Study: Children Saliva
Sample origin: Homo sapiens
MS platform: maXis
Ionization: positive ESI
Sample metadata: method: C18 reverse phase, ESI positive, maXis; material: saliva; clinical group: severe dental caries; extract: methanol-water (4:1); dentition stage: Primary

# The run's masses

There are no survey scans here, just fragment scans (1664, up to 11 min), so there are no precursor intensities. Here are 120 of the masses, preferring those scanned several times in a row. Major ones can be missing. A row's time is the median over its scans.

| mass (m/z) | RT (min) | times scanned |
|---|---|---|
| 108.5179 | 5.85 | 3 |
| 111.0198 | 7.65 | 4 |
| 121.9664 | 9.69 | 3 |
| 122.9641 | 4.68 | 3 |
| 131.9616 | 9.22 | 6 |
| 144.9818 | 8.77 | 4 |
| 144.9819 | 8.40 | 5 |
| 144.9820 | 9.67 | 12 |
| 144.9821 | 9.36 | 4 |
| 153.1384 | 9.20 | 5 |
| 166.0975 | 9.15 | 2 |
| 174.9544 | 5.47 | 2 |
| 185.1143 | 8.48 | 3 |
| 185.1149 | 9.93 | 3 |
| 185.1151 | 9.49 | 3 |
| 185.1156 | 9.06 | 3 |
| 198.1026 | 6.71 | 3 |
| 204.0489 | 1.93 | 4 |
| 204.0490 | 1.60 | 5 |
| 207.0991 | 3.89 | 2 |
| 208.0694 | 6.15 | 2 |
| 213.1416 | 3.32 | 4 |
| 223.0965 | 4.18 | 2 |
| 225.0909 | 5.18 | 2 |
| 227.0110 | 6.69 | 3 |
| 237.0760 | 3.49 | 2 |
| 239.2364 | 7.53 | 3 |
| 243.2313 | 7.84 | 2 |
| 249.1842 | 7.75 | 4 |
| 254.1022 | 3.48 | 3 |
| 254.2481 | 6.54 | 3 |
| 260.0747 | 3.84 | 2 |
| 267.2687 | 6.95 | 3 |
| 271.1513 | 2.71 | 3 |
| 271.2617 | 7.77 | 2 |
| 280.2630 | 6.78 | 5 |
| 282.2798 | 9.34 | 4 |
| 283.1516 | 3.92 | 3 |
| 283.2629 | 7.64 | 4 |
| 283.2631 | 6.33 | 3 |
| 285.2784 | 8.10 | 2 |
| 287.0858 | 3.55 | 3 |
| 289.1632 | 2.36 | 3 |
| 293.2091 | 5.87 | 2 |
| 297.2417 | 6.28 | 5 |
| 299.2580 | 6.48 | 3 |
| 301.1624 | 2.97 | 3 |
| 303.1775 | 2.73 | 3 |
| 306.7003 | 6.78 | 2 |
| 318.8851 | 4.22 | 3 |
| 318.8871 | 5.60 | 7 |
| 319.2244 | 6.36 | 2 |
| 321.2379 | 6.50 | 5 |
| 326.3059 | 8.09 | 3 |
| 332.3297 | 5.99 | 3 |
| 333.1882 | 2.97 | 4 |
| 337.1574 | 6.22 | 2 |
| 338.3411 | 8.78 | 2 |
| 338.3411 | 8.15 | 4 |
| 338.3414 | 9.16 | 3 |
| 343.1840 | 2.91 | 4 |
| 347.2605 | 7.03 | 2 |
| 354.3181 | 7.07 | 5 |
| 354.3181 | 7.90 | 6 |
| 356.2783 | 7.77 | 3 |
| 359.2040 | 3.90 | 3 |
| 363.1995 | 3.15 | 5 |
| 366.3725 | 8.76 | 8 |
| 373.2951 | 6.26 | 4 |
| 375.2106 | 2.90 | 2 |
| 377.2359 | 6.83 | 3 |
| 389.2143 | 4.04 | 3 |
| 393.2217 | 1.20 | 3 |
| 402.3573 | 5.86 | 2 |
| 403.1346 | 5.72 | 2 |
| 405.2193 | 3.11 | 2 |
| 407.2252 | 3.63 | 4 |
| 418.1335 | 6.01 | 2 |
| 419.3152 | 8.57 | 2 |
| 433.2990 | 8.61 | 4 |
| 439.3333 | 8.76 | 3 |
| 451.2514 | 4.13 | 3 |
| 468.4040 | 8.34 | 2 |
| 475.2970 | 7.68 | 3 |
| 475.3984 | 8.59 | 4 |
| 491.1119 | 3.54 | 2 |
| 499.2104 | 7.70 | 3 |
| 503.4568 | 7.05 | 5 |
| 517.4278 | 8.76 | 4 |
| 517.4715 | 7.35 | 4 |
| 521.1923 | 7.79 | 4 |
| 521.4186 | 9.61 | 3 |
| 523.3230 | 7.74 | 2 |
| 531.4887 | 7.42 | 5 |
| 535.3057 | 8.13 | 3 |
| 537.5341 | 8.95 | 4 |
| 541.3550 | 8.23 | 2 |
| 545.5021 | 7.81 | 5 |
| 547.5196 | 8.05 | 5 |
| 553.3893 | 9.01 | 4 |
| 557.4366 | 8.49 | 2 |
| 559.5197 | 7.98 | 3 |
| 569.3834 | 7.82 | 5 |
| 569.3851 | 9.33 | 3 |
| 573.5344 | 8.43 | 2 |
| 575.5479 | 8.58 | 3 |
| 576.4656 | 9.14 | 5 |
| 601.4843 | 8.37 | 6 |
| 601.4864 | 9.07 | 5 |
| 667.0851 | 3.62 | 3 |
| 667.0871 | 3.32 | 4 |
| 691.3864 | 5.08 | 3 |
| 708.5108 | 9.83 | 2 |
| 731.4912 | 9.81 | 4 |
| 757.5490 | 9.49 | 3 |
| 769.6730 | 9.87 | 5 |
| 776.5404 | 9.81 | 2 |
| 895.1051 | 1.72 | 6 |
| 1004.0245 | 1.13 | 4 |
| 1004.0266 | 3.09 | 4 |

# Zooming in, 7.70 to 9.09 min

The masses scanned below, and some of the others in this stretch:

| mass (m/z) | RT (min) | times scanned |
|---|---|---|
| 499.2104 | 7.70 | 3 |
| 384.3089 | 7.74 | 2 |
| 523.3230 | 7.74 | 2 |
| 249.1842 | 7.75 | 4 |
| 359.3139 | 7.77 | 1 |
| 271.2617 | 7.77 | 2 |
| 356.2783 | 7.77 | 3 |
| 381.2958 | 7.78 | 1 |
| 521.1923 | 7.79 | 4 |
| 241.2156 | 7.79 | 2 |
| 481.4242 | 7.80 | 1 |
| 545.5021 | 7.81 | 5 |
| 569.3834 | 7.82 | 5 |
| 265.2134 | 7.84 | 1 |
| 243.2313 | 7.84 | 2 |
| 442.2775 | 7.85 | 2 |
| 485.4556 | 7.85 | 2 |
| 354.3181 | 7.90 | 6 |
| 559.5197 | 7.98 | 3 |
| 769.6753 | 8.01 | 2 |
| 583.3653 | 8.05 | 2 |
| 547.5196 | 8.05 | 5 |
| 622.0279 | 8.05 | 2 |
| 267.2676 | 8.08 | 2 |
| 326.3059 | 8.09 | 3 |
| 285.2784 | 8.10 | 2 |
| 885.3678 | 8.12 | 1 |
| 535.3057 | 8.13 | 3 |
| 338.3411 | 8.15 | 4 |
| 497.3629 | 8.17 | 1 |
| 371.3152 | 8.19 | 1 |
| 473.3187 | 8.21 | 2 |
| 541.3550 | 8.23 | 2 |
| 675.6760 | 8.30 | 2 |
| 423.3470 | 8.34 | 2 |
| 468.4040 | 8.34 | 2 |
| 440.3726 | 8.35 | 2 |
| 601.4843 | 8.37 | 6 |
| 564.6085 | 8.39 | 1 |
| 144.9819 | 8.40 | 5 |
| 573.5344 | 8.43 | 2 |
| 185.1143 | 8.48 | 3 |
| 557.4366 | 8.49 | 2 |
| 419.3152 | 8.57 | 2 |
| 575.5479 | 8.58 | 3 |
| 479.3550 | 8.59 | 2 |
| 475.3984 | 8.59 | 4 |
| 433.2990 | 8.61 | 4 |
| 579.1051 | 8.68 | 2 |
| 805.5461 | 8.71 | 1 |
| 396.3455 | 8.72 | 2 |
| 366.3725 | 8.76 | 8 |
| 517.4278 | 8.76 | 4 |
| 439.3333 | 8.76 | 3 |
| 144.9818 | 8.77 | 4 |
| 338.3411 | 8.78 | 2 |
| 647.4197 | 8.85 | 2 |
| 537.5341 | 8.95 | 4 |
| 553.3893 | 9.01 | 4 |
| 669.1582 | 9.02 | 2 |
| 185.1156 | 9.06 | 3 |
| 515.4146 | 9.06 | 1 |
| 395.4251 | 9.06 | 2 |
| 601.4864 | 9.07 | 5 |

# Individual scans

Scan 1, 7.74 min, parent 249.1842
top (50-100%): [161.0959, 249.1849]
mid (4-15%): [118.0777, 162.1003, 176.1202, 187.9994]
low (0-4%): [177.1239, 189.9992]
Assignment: Likely formula C16H24O2 ([M+H]+, ion C16H25O2+). Confidence 0.75.
Peak assignments:
- 249.1849 = C16H25O2+ precursor
- 176.1202 = C12H16O+•
- 161.0959 = C11H13O+ loss of C5H12O

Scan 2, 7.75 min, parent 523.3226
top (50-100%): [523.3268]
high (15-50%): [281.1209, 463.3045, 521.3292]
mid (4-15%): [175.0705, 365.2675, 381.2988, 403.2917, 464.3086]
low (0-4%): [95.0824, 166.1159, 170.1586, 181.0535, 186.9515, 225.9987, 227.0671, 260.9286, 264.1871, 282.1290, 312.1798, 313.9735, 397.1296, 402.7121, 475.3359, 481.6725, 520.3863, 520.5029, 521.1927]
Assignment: Likely formula C27H48O8 ([M+Na]+, ion C27H48NaO8+). A better scan would help confirm this. Confidence 0.79.
Peak assignments:
- 523.3268 = C27H48NaO8+ precursor
- 281.1209 = C11H21O8+
Candidates for C27H48O8 [M+Na]+, with the chance of each:
- 2,3-diacetyloxypropyl 12-acetyloxyoctadecanoate, CCCCCCC(CCCCCCCCCCC(=O)OCC(COC(C)=O)OC(C)=O)OC(C)=O, p=0.27
- 1,3-diacetyloxypropan-2-yl 12-acetyloxyoctadecanoate, CCCCCCC(CCCCCCCCCCC(=O)OC(COC(C)=O)COC(C)=O)OC(C)=O, p=0.05
- CCCCCCCC(CCCCCCCCCC(=O)OCC(COC(C)=O)OC(C)=O)OC(C)=O, p=0.05
- other, p=0.63

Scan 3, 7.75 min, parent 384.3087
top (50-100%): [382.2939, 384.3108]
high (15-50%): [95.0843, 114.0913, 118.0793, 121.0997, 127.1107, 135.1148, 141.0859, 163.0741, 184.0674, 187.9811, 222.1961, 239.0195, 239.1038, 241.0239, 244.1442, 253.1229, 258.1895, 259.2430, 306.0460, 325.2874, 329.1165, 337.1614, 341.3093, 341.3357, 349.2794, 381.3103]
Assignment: Tentative composition C22H42NO4+. A better scan would help confirm this.

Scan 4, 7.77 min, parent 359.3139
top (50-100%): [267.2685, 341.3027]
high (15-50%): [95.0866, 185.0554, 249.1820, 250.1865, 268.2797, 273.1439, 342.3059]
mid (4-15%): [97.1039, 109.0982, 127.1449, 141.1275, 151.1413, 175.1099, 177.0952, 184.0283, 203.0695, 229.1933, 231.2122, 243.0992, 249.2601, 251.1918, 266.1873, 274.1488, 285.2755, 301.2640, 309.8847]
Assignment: Tentatively the lipid MG 18:0 (C21H42O4, [M+H]+).

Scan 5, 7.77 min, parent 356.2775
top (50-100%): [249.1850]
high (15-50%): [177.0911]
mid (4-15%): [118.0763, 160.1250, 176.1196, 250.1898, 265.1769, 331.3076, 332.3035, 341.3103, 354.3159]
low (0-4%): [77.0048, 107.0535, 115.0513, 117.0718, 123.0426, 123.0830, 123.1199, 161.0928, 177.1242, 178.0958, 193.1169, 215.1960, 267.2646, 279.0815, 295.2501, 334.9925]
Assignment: Tentative composition C20H38NO4+. A better scan would help confirm this. Much of the strong signal is not assigned to this ion.

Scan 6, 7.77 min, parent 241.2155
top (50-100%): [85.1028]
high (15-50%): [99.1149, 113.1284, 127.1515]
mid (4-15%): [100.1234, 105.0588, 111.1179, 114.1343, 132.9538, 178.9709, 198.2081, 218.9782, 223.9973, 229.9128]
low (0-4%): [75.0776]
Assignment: Composition C15H29O2+; not identified further. A better scan would help confirm this. Much of the strong signal is not assigned to this ion.

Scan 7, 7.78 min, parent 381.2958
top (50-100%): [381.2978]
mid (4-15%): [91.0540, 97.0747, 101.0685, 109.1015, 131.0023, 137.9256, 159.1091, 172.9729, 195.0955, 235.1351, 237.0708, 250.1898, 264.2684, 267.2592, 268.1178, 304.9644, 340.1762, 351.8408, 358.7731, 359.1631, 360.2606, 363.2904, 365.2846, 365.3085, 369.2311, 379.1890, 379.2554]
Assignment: Comes out with scan 4, and together they fit one molecule, C21H42O4, as [M+H]+ there and [M+Na]+ here. Without that clue: No annotation.

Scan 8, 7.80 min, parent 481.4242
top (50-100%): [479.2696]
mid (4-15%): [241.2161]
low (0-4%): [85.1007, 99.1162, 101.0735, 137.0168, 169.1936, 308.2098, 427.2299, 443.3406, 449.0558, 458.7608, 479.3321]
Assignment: Composition C30H57O4+; not identified further. A better scan would help confirm this. Much of the strong signal is not assigned to this ion.

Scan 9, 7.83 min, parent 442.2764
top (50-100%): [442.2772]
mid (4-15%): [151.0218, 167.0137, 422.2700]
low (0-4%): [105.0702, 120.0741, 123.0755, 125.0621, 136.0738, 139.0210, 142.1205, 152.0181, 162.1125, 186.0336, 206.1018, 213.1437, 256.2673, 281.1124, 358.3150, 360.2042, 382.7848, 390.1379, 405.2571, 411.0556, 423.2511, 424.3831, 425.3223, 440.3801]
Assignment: Neutral losses: HF to 422.2700.

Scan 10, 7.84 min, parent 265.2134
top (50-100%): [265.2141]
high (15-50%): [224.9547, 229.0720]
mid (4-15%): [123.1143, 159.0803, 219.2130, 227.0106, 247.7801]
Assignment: Composition C15H30NaO2+; not identified further. This ion alone may not settle the call.

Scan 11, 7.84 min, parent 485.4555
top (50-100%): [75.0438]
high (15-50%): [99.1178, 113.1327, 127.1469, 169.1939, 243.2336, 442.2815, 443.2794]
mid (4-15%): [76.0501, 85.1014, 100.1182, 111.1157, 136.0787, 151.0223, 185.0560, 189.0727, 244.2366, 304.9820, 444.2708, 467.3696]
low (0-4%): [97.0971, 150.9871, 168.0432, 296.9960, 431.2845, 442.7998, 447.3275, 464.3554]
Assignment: Composition C30H61O4+; not identified further. Confidence 0.99.
Peak assignments:
- 169.1939 = C12H25+
- 127.1469 = C9H19+
- 113.1327 = C8H17+
- 111.1157 = C8H15+
- 99.1178 = C7H15+
- 85.1014 = C6H13+
- 75.0438 = C3H7O2+
Candidates for C15H30O2 [2M+H]+, with the chance of each:
- Dodecyl propionate, CCCCCCCCCCCCOC(=O)CC, p=0.23
- 2,5,7,7-tetramethyloctyl propanoate, CCC(=O)OCC(C)CCC(C)CC(C)(C)C, p=0.06
- CCCCCC(CCCCC)COC(=O)CC (in silico), p=0.03
- 2-butyloctyl propanoate, CCCCCCC(CCCC)COC(=O)CC (in silico), p=0.03
- other, p=0.65

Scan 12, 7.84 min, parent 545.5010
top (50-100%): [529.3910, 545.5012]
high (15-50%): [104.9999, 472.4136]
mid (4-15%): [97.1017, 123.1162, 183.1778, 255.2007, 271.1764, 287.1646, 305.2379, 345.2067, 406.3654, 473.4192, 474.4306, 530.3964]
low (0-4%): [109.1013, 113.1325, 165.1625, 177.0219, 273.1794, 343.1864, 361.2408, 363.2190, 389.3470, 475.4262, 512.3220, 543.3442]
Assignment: Unknown.

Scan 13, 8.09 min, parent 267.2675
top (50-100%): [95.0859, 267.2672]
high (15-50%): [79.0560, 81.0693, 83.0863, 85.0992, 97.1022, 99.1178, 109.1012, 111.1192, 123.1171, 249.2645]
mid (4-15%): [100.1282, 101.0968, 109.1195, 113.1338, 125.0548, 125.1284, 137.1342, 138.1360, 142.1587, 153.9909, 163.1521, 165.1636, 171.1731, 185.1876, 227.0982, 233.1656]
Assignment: Composition C18H35O+; not identified further. Confidence 0.98.
Peak assignments:
- 267.2672 = C18H35O+ precursor
- 171.1731 = C11H23O+ loss of C7H12
- 165.1636 = C12H21+
- 123.1171 = C9H15+
- 109.1012 = C8H13+
- 101.0968 = C6H13O+
- 99.1178 = C7H15+
- 95.0859 = C7H11+
- 83.0863 = C6H11+
- 81.0693 = C6H9+

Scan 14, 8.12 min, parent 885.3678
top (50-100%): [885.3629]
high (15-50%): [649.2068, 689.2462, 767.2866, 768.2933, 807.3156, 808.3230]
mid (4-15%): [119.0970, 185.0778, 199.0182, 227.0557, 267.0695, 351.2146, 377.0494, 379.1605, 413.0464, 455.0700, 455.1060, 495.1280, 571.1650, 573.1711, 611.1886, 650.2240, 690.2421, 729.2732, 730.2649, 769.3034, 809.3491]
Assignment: Neutral losses: C6H6 to 807.3156.

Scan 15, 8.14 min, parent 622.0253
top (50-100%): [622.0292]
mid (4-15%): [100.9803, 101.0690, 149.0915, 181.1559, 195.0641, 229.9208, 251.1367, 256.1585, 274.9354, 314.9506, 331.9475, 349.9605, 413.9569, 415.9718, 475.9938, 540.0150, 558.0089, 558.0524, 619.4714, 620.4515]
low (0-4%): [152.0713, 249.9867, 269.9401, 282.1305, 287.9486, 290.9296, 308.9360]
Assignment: Neutral losses: CH2O2 + H2O to 558.0089.

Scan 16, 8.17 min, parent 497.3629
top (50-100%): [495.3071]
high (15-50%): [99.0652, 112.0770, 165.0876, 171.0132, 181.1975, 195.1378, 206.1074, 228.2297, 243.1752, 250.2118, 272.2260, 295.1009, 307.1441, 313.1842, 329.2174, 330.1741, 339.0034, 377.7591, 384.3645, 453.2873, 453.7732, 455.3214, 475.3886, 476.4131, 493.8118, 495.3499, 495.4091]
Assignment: Tentative composition C30H50NaO4+. This ion alone may not settle the call. Much of the strong signal is not assigned to this ion.

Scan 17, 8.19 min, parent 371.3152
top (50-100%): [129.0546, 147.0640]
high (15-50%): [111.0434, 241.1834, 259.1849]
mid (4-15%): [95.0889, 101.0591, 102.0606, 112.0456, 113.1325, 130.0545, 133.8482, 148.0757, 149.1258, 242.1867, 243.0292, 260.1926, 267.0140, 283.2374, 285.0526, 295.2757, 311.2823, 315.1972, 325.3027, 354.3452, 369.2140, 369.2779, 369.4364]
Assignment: Composition C22H43O4+; not identified further. Confidence 0.99.
Peak assignments:
- 147.0640 = C6H11O4+
- 129.0546 = C6H9O3+
- 113.1325 = C8H17+
- 111.0434 = C6H7O2+
- 101.0591 = C5H9O2+

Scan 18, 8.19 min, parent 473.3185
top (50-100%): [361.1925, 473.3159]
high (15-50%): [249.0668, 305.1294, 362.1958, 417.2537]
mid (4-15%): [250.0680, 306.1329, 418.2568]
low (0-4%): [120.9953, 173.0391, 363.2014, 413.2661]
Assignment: Likely formula C29H45O3P ([M+H]+, ion C29H46O3P+). Confidence 0.94. Likely class: Benzene and substituted derivatives.
Peak assignments:
- 473.3159 = C29H46O3P+ precursor
- 417.2537 = C25H38O3P+ loss of C4H8
- 361.1925 = C21H30O3P+
- 305.1294 = C17H22O3P+
- 249.0668 = C13H14O3P+
Candidates for C29H45O3P [M+H]+, with the chance of each:
- CC(C)(C)c1ccc(OP(C)(=O)Oc2ccc(C(C)(C)C)cc2C(C)(C)C)c(C(C)(C)C)c1, p=0.25
- bis(2,4-ditert-butylphenyl) methyl phosphite, COP(Oc1ccc(C(C)(C)C)cc1C(C)(C)C)Oc1ccc(C(C)(C)C)cc1C(C)(C)C, p=0.14
- Cc1cc(C(C)(C)C)c(OP(O)Oc2ccc(C(C)(C)C)cc2C(C)(C)C)c(C(C)(C)C)c1, p=0.11
- other, p=0.50

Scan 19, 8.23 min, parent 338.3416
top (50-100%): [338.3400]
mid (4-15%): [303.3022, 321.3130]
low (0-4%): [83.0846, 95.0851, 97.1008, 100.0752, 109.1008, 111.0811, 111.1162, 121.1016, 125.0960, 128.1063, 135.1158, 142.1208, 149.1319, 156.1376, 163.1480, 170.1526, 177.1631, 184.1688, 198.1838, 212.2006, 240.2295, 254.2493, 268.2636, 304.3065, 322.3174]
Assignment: Composition C22H44NO+; not identified further. Confidence 1.00. Likely class: Fatty Acyls.
Peak assignments:
- 338.3400 = C22H44NO+ precursor
- 321.3130 = C22H41O+ loss of NH3
- 303.3022 = C22H39+ loss of H2O + NH3
- 268.2636 = C17H34NO+ loss of C5H10
- 254.2493 = C16H32NO+ loss of C6H12
- 212.2006 = C13H26NO+
- 198.1838 = C12H24NO+
- 184.1688 = C11H22NO+
- 177.1631 = C13H21+
- 163.1480 = C12H19+
- 156.1376 = C9H18NO+
- 149.1319 = C11H17+
- 135.1158 = C10H15+
- 128.1063 = C7H14NO+
- 125.0960 = C8H13O+
- 121.1016 = C9H13+
- 111.1162 = C8H15+
- 111.0811 = C7H11O+
- 109.1008 = C8H13+
- 100.0752 = C5H10NO+
- 97.1008 = C7H13+
- 95.0851 = C7H11+
- 83.0846 = C6H11+

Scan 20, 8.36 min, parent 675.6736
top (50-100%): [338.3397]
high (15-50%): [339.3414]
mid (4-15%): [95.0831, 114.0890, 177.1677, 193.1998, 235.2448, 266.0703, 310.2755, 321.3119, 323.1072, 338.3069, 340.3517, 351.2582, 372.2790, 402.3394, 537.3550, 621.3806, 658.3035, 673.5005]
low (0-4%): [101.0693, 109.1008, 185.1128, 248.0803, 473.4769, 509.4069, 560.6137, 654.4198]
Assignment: Composition C44H87N2O2+; not identified further. A better scan would help confirm this. Confidence 0.91.
Peak assignments:
- 338.3397 = C22H44NO+
- 338.3069 = C21H40NO2+
- 310.2755 = C19H36NO2+

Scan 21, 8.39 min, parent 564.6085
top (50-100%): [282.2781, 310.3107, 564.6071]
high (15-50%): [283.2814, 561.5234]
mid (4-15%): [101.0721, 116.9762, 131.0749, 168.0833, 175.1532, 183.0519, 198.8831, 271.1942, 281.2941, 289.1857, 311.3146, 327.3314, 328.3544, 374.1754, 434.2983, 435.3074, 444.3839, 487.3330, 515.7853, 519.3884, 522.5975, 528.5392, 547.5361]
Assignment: Ranked ion formulas (unconfirmed): C38H78NO+ 0.18. Neutral losses: C2H2O to 522.5975.

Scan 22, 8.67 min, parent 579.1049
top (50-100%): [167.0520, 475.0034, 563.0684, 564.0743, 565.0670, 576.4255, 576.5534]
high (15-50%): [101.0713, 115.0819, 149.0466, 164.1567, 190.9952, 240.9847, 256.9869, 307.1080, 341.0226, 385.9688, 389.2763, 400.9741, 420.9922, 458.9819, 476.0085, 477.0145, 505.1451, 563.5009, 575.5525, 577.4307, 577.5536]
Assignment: Unknown.

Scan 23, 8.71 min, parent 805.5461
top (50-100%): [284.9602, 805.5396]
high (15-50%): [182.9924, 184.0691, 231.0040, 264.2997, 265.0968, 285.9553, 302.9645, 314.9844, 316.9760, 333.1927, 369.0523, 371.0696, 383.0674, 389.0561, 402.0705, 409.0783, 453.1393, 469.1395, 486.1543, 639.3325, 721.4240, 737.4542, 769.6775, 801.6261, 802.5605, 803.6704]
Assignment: Not annotated.

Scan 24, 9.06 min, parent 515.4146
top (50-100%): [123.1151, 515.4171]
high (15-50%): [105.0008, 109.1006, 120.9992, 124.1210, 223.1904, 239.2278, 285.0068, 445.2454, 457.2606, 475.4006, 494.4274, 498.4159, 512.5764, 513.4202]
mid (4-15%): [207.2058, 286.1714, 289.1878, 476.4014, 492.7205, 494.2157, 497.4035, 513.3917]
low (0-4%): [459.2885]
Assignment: Neutral losses: H2O to 497.4035.

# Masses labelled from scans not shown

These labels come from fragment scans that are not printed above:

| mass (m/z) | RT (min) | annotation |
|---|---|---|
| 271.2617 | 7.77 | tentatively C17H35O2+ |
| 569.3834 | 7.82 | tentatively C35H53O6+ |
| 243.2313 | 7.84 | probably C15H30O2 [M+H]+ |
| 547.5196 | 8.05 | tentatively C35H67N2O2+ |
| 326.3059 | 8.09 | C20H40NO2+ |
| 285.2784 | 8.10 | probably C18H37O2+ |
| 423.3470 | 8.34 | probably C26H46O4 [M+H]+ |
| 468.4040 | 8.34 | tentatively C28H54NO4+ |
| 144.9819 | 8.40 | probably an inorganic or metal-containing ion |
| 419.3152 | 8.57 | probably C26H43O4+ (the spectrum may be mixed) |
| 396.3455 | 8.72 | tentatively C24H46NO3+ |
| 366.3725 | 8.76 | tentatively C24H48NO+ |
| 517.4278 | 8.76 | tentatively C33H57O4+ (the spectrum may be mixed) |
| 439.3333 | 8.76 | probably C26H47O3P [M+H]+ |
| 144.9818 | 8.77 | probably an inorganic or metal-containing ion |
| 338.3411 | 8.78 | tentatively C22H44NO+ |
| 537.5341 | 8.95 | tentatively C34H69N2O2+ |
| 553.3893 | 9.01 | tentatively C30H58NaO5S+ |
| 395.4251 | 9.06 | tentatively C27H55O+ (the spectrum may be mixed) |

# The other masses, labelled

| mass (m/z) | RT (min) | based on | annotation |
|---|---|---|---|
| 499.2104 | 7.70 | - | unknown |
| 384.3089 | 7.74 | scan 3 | tentatively C22H42NO4+ |
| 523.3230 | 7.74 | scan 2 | probably C27H48O8 [M+Na]+ |
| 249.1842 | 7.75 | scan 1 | probably C16H24O2 [M+H]+ |
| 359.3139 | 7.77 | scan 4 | tentatively MG 18:0, C21H42O4 [M+H]+ |
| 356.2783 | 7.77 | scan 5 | tentatively C20H38NO4+ (the spectrum may be mixed) |
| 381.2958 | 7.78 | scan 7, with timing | probably [M+Na]+ of the molecule that gives 359.3139 (tentatively MG 18:0) |
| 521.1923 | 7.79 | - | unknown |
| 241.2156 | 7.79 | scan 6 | probably C15H29O2+ (the spectrum may be mixed) |
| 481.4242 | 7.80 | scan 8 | probably C30H57O4+ (the spectrum may be mixed) |
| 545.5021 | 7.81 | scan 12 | unknown |
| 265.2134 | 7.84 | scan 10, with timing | probably [M+Na]+ of the molecule that gives 243.2313 (C15H30O2) |
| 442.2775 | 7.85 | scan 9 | unknown |
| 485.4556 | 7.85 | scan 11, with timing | probably [2M+H]+ of the molecule that gives 243.2313 (C15H30O2) |
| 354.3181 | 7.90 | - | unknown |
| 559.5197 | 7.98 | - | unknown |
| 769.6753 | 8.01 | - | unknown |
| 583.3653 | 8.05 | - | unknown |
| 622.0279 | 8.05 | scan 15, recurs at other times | unknown (perhaps background, or a peak's tail) |
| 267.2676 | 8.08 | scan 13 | C18H35O+ |
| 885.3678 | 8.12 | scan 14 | unknown |
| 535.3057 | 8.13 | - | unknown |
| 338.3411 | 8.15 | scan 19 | C22H44NO+ |
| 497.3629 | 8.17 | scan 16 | tentatively C30H50NaO4+ (the spectrum may be mixed) |
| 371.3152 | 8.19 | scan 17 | C22H43O4+ |
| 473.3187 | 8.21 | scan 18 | probably C29H45O3P [M+H]+ |
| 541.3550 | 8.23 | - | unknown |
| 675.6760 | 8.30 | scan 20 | probably C44H87N2O2+ |
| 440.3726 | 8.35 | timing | probably [M+NH4]+ of the molecule that gives 423.3470 (C26H46O4) |
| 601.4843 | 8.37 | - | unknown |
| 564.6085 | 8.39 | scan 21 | unknown |
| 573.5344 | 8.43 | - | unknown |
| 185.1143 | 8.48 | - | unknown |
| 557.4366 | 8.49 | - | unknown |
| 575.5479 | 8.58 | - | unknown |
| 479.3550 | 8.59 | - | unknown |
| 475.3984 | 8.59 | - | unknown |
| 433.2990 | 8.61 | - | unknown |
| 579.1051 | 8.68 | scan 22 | unknown |
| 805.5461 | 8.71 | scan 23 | unknown |
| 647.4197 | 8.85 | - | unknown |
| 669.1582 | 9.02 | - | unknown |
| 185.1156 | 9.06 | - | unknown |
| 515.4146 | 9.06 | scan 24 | unknown |
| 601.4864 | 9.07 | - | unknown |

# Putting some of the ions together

- At 7.77 min, 2 masses probably come from one molecule, tentatively MG 18:0 (C21H42O4): 359.3139 [M+H]+ and 381.2958 [M+Na]+.
- At 7.84 min, 3 masses probably come from one molecule, C15H30O2: 243.2313 [M+H]+, 265.2134 [M+Na]+ and 485.4556 [2M+H]+.
- At 8.34 min, 2 masses probably come from one molecule, C26H46O4: 423.3470 [M+H]+ and 440.3726 [M+NH4]+.